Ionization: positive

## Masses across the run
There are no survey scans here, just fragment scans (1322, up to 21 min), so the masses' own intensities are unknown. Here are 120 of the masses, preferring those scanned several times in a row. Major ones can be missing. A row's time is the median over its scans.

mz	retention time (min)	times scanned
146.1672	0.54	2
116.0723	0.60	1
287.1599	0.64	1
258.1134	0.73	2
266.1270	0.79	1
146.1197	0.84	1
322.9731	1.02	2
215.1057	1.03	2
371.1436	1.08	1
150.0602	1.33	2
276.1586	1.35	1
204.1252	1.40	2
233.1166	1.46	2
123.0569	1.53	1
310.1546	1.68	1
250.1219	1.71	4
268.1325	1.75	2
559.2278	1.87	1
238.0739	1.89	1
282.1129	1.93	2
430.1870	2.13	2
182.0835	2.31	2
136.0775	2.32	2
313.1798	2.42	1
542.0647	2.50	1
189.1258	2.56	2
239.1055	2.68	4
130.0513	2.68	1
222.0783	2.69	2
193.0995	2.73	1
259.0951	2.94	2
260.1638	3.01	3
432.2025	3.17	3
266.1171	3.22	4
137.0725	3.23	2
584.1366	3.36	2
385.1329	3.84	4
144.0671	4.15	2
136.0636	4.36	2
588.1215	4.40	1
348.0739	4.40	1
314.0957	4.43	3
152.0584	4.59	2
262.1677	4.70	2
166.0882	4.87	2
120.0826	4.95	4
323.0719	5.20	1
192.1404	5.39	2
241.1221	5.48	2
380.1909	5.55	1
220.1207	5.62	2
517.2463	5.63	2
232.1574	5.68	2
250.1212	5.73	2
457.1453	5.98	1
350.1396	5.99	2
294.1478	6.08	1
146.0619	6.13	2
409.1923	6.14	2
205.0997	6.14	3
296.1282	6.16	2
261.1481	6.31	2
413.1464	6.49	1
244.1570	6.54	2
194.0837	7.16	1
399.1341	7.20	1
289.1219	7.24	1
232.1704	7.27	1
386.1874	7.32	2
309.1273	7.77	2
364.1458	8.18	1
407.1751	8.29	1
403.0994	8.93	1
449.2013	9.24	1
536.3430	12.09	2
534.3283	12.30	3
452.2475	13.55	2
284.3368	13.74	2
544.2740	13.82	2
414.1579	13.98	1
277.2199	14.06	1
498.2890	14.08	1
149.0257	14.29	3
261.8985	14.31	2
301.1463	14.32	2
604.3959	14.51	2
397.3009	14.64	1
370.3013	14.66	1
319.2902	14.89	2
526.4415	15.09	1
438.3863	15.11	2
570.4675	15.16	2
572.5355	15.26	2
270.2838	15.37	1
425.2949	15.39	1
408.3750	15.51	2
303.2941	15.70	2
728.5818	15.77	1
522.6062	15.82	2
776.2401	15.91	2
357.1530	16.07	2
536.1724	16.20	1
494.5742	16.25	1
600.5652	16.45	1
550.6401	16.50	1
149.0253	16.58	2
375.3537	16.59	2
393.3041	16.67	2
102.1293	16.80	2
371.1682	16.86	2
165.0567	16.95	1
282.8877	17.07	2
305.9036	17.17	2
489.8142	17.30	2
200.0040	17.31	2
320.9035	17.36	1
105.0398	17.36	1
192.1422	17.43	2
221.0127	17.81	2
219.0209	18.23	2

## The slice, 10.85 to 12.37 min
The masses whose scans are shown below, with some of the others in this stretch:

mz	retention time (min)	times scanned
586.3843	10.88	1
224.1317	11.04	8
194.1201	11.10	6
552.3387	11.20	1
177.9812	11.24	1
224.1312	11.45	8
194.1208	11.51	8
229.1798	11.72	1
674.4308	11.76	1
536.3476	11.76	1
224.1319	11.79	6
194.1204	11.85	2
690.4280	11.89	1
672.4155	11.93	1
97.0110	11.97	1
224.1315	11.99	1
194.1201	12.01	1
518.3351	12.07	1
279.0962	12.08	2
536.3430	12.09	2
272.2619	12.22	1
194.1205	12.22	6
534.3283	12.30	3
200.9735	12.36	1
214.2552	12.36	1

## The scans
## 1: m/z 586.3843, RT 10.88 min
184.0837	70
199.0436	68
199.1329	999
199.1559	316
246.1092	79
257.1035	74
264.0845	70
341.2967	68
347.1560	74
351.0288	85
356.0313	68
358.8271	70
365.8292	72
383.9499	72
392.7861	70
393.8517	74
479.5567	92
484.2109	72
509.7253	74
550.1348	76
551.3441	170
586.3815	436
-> Mass differences fit H2O + NH3 to 551.3441. Formula: undetermined. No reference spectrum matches.

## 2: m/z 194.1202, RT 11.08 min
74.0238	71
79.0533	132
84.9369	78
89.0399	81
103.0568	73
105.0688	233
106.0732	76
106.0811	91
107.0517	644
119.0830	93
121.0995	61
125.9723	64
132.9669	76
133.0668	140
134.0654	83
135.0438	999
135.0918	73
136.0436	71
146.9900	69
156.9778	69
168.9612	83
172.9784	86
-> Ion formula C11H16NO2+; adduct and structure open. Estimated probability 0.99.
Peak assignments:
  74.0238: C2H4NO2+
  79.0533: C6H7+
  89.0399: C7H5+
  105.0688: C8H9+
  121.0995: C9H13+
  133.0668: C9H9O+
  135.0438: C8H7O2+

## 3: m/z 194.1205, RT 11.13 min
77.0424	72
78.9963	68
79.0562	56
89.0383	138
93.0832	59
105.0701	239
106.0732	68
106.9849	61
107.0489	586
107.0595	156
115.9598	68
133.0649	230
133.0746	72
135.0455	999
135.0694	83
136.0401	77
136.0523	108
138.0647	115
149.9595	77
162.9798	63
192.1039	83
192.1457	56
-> Ion formula C11H16NO2+; adduct and structure open. Estimated probability 0.97.
Peak assignments:
  79.0562: C6H7+
  89.0383: C7H5+
  105.0701: C8H9+
  107.0489: C7H7O+
  133.0649: C9H9O+
  135.0455: C8H7O2+
  136.0401: C7H6NO2+

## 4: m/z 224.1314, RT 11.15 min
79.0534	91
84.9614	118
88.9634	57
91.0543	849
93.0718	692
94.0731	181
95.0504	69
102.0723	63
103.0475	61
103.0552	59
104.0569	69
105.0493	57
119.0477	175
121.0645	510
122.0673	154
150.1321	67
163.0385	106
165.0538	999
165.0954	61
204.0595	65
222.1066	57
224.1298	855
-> Ion formula C12H18NO3+; adduct and structure open. Estimated probability 1.00.
Peak assignments:
  79.0534: C6H7+
  91.0543: C7H7+
  93.0718: C7H9+
  95.0504: C6H7O+
  103.0552: C8H7+
  119.0477: C8H7O+
  121.0645: C8H9O+
  165.0538: C9H9O3+
  224.1298: C12H18NO3+ (precursor)

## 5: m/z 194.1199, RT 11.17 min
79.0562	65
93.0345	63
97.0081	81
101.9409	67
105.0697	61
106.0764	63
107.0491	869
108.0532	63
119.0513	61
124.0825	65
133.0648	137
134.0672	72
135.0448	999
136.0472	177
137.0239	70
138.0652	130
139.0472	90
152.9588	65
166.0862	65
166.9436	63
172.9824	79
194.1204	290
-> Ion formula C11H16NO2+; adduct and structure open. Estimated probability 0.99.
Peak assignments:
  79.0562: C6H7+
  93.0345: C6H5O+
  105.0697: C8H9+
  107.0491: C7H7O+
  133.0648: C9H9O+
  135.0448: C8H7O2+
  166.0862: C9H12NO2+

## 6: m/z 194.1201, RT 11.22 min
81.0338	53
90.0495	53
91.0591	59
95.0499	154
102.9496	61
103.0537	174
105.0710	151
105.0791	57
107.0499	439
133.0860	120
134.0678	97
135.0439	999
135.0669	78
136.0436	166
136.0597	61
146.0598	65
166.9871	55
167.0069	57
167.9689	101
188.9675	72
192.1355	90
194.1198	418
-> Ion formula C11H16NO2+; adduct and structure open. Estimated probability 0.98.
Peak assignments:
  81.0338: C5H5O+
  95.0499: C6H7O+
  103.0537: C8H7+
  105.0710: C8H9+
  107.0499: C7H7O+
  135.0439: C8H7O2+
  146.0598: C9H8NO+
  194.1198: C11H16NO2+ (precursor)

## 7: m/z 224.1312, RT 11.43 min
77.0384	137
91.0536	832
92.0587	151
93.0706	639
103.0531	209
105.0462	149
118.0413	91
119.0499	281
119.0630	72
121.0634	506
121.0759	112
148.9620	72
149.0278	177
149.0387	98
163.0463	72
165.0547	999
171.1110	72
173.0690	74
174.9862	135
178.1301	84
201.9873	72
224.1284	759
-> Ion formula C12H18NO3+; adduct and structure open. Estimated probability 1.00.
Peak assignments:
  77.0384: C6H5+
  91.0536: C7H7+
  93.0706: C7H9+
  103.0531: C8H7+
  119.0499: C8H7O+
  121.0634: C8H9O+
  165.0547: C9H9O3+
  224.1284: C12H18NO3+ (precursor)

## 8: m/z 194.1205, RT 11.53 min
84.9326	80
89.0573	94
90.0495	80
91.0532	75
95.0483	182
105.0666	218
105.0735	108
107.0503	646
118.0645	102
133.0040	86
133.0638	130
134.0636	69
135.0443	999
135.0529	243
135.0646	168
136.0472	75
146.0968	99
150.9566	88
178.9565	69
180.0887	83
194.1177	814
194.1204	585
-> Likely formula C11H15NO2 ([M+H]+, ion C11H16NO2+). Estimated probability 0.96.
Peak assignments:
  91.0532: C7H7+
  95.0483: C6H7O+
  107.0503: C7H7O+
  118.0645: C8H8N+
  133.0638: C9H9O+
  135.0443: C8H7O2+
  146.0968: C10H12N+
  194.1177: C11H16NO2+ (precursor)

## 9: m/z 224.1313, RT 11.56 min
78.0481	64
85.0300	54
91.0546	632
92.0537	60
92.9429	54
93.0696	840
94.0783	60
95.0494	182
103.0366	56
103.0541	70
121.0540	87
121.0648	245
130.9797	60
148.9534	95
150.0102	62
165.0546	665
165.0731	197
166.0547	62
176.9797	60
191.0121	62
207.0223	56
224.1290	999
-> Ion formula C12H18NO3+; adduct and structure open. Estimated probability 1.00.
Peak assignments:
  85.0300: C4H5O2+
  91.0546: C7H7+
  93.0696: C7H9+
  95.0494: C6H7O+
  103.0541: C8H7+
  121.0648: C8H9O+
  165.0546: C9H9O3+
  224.1290: C12H18NO3+ (precursor)

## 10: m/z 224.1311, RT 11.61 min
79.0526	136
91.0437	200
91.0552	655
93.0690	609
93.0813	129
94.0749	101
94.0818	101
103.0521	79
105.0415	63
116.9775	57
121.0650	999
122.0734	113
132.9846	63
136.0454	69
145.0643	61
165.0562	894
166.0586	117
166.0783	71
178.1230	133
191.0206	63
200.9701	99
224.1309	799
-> Ion formula C12H18NO3+; adduct and structure open. Estimated probability 1.00.
Peak assignments:
  79.0526: C6H7+
  91.0552: C7H7+
  93.0690: C7H9+
  121.0650: C8H9O+
  145.0643: C10H9O+
  165.0562: C9H9O3+
  178.1230: C11H16NO+
  224.1309: C12H18NO3+ (precursor)

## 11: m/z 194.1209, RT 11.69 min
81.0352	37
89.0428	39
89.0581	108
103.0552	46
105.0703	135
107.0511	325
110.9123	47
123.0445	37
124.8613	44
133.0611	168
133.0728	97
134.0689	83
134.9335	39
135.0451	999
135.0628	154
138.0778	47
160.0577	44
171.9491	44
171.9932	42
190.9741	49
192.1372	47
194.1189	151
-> Ion formula C11H16NO2+; adduct and structure open. Estimated probability 0.94.
Peak assignments:
  103.0552: C8H7+
  105.0703: C8H9+
  107.0511: C7H7O+
  135.0451: C8H7O2+
  194.1189: C11H16NO2+ (precursor)

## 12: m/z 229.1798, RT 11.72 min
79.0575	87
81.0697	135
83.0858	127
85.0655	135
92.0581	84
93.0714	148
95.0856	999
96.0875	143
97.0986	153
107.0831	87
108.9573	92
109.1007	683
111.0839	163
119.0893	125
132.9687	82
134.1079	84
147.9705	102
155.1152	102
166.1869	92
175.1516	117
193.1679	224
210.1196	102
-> Small ions: 83.0858 C6H11+. Formula candidates: C13H25O3+, score 0.08. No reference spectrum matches.

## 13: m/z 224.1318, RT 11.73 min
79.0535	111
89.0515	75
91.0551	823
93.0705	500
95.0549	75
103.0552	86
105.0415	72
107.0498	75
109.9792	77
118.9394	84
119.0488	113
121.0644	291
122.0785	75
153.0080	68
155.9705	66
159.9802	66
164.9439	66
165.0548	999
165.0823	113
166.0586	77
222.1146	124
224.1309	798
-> Ion formula C12H18NO3+; adduct and structure open. Estimated probability 1.00.
Peak assignments:
  79.0535: C6H7+
  91.0551: C7H7+
  93.0705: C7H9+
  103.0552: C8H7+
  107.0498: C7H7O+
  119.0488: C8H7O+
  121.0644: C8H9O+
  165.0548: C9H9O3+
  224.1309: C12H18NO3+ (precursor)

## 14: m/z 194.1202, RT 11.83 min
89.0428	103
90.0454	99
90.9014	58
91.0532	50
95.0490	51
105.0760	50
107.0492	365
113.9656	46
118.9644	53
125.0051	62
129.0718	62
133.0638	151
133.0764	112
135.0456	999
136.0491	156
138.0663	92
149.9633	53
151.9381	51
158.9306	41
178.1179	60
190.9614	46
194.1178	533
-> Ion formula C11H16NO2+; adduct and structure open. Estimated probability 0.98.
Peak assignments:
  91.0532: C7H7+
  95.0490: C6H7O+
  107.0492: C7H7O+
  129.0718: C10H9+
  133.0638: C9H9O+
  135.0456: C8H7O2+
  194.1178: C11H16NO2+ (precursor)

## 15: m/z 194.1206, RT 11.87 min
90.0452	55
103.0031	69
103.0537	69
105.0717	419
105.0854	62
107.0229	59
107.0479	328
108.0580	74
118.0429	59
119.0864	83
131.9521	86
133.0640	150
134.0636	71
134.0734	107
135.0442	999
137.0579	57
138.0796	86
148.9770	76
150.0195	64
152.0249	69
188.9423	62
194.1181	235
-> Ion formula C11H16NO2+; adduct and structure open. Estimated probability 0.91.
Peak assignments:
  103.0537: C8H7+
  105.0717: C8H9+
  107.0479: C7H7O+
  119.0864: C9H11+
  133.0640: C9H9O+
  135.0442: C8H7O2+
  194.1181: C11H16NO2+ (precursor)

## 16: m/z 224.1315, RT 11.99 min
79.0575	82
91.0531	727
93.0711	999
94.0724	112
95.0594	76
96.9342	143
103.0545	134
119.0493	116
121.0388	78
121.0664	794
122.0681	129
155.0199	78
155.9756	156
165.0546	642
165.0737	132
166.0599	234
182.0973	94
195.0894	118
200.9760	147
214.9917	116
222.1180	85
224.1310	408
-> Ion formula C12H18NO3+; adduct and structure open. Estimated probability 1.00.
Peak assignments:
  91.0531: C7H7+
  93.0711: C7H9+
  103.0545: C8H7+
  119.0493: C8H7O+
  121.0664: C8H9O+
  165.0546: C9H9O3+
  224.1310: C12H18NO3+ (precursor)

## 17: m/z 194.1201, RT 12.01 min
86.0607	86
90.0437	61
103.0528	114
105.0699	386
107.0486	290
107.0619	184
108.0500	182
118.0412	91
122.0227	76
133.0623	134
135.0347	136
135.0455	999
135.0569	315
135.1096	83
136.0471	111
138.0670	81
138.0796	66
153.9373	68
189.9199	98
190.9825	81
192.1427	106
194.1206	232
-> Ion formula C11H16NO2+; adduct and structure open. Estimated probability 0.96.
Peak assignments:
  86.0607: C4H8NO+
  103.0528: C8H7+
  105.0699: C8H9+
  107.0486: C7H7O+
  122.0227: C6H4NO2+
  135.0455: C8H7O2+

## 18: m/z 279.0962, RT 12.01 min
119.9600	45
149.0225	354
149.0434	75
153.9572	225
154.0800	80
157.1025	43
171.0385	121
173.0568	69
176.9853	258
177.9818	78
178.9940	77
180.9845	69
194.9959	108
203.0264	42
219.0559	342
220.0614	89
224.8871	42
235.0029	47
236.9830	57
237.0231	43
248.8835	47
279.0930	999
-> Small ions: 171.0385 C6H7N2O4+. Formula: undetermined. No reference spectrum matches.

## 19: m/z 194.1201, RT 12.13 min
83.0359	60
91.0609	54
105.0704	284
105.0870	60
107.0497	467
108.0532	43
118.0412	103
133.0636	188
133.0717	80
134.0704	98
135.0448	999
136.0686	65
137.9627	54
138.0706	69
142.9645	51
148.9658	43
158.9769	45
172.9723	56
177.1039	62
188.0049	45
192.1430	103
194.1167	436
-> Ion formula C11H16NO2+; adduct and structure open. Estimated probability 0.96.
Peak assignments:
  105.0704: C8H9+
  107.0497: C7H7O+
  133.0636: C9H9O+
  135.0448: C8H7O2+
  194.1167: C11H16NO2+ (precursor)

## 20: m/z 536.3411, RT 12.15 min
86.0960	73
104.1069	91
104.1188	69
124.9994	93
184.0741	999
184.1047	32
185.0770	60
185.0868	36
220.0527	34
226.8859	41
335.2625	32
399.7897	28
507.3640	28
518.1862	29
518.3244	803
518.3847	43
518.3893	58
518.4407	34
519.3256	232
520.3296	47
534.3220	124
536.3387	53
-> Likely formula C26H50NO8P ([M+H]+, ion C26H51NO8P+). Estimated probability 0.78. Likely class: Glycerophospholipids.
Peak assignments:
  86.0960: C5H12N+
  104.1069: C5H14NO+
  124.9994: C2H6O4P+
  518.3244: C26H49NO7P+
  536.3387: C26H51NO8P+ (precursor)

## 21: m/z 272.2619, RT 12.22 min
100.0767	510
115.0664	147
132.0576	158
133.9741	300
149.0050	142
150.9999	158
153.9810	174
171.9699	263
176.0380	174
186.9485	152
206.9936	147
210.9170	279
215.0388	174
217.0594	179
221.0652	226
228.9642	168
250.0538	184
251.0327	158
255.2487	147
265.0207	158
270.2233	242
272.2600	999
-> Tentative composition C16H34NO2+. Some main peaks are unassigned, so the spectrum may be mixed.

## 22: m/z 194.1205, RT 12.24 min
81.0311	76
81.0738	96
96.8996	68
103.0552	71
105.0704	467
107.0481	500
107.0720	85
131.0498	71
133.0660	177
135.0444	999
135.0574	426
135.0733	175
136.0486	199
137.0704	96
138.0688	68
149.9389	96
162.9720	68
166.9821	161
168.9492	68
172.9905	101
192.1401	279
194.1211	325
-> Tentative composition C11H16NO2+. Estimated probability 0.86.
Peak assignments:
  103.0552: C8H7+
  105.0704: C8H9+
  107.0481: C7H7O+
  131.0498: C9H7O+
  133.0660: C9H9O+
  135.0444: C8H7O2+

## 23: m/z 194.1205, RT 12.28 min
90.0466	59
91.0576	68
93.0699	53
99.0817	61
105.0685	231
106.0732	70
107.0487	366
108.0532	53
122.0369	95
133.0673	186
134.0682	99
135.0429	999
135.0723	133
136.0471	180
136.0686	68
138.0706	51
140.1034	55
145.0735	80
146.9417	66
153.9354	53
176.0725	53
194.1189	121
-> Tentative composition C11H16NO2+. Estimated probability 0.84.
Peak assignments:
  93.0699: C7H9+
  99.0817: C6H11O+
  105.0685: C8H9+
  107.0487: C7H7O+
  135.0429: C8H7O2+
  194.1189: C11H16NO2+ (precursor)

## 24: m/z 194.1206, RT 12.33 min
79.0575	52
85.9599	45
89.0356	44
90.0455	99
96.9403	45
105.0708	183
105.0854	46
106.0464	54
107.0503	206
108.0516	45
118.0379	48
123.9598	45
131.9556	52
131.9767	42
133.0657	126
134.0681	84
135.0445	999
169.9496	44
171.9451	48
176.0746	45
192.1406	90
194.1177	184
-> Ion formula C11H16NO2+; adduct and structure open. Estimated probability 0.97.
Peak assignments:
  105.0708: C8H9+
  107.0503: C7H7O+
  133.0657: C9H9O+
  135.0445: C8H7O2+
  194.1177: C11H16NO2+ (precursor)

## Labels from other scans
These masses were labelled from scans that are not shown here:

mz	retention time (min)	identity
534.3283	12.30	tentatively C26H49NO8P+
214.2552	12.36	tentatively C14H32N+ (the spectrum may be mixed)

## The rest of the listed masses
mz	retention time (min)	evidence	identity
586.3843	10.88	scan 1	unlabelled
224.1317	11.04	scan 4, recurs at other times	C12H18NO3+ (perhaps background, or a peak's tail)
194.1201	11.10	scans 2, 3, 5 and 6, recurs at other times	C11H16NO2+ (perhaps background, or a peak's tail)
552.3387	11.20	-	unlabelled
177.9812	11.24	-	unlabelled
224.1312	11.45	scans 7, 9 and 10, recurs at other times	C12H18NO3+ (perhaps background, or a peak's tail)
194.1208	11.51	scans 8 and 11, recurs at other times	probably C11H15NO2 [M+H]+ (perhaps background, or a peak's tail)
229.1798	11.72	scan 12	unlabelled
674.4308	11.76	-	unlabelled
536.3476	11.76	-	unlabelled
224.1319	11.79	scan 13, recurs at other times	C12H18NO3+ (perhaps background, or a peak's tail)
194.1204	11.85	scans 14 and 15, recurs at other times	C11H16NO2+ (perhaps background, or a peak's tail)
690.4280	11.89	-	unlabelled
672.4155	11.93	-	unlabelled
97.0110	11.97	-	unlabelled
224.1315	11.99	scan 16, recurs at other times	C12H18NO3+ (perhaps background, or a peak's tail)
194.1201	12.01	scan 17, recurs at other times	C11H16NO2+ (perhaps background, or a peak's tail)
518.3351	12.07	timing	probably [M+H-H2O]+ of the molecule that gives 536.3430 (C26H50NO8P)
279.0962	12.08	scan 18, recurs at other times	unlabelled (perhaps background, or a peak's tail)
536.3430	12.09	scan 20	probably C26H50NO8P [M+H]+
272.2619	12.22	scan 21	tentatively C16H34NO2+ (the spectrum may be mixed)
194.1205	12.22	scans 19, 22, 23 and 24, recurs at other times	C11H16NO2+ (perhaps background, or a peak's tail)
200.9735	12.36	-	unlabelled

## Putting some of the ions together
- At 12.09 min, 2 masses probably come from one molecule, C26H50NO8P: 536.3430 [M+H]+ and 518.3351 [M+H-H2O]+.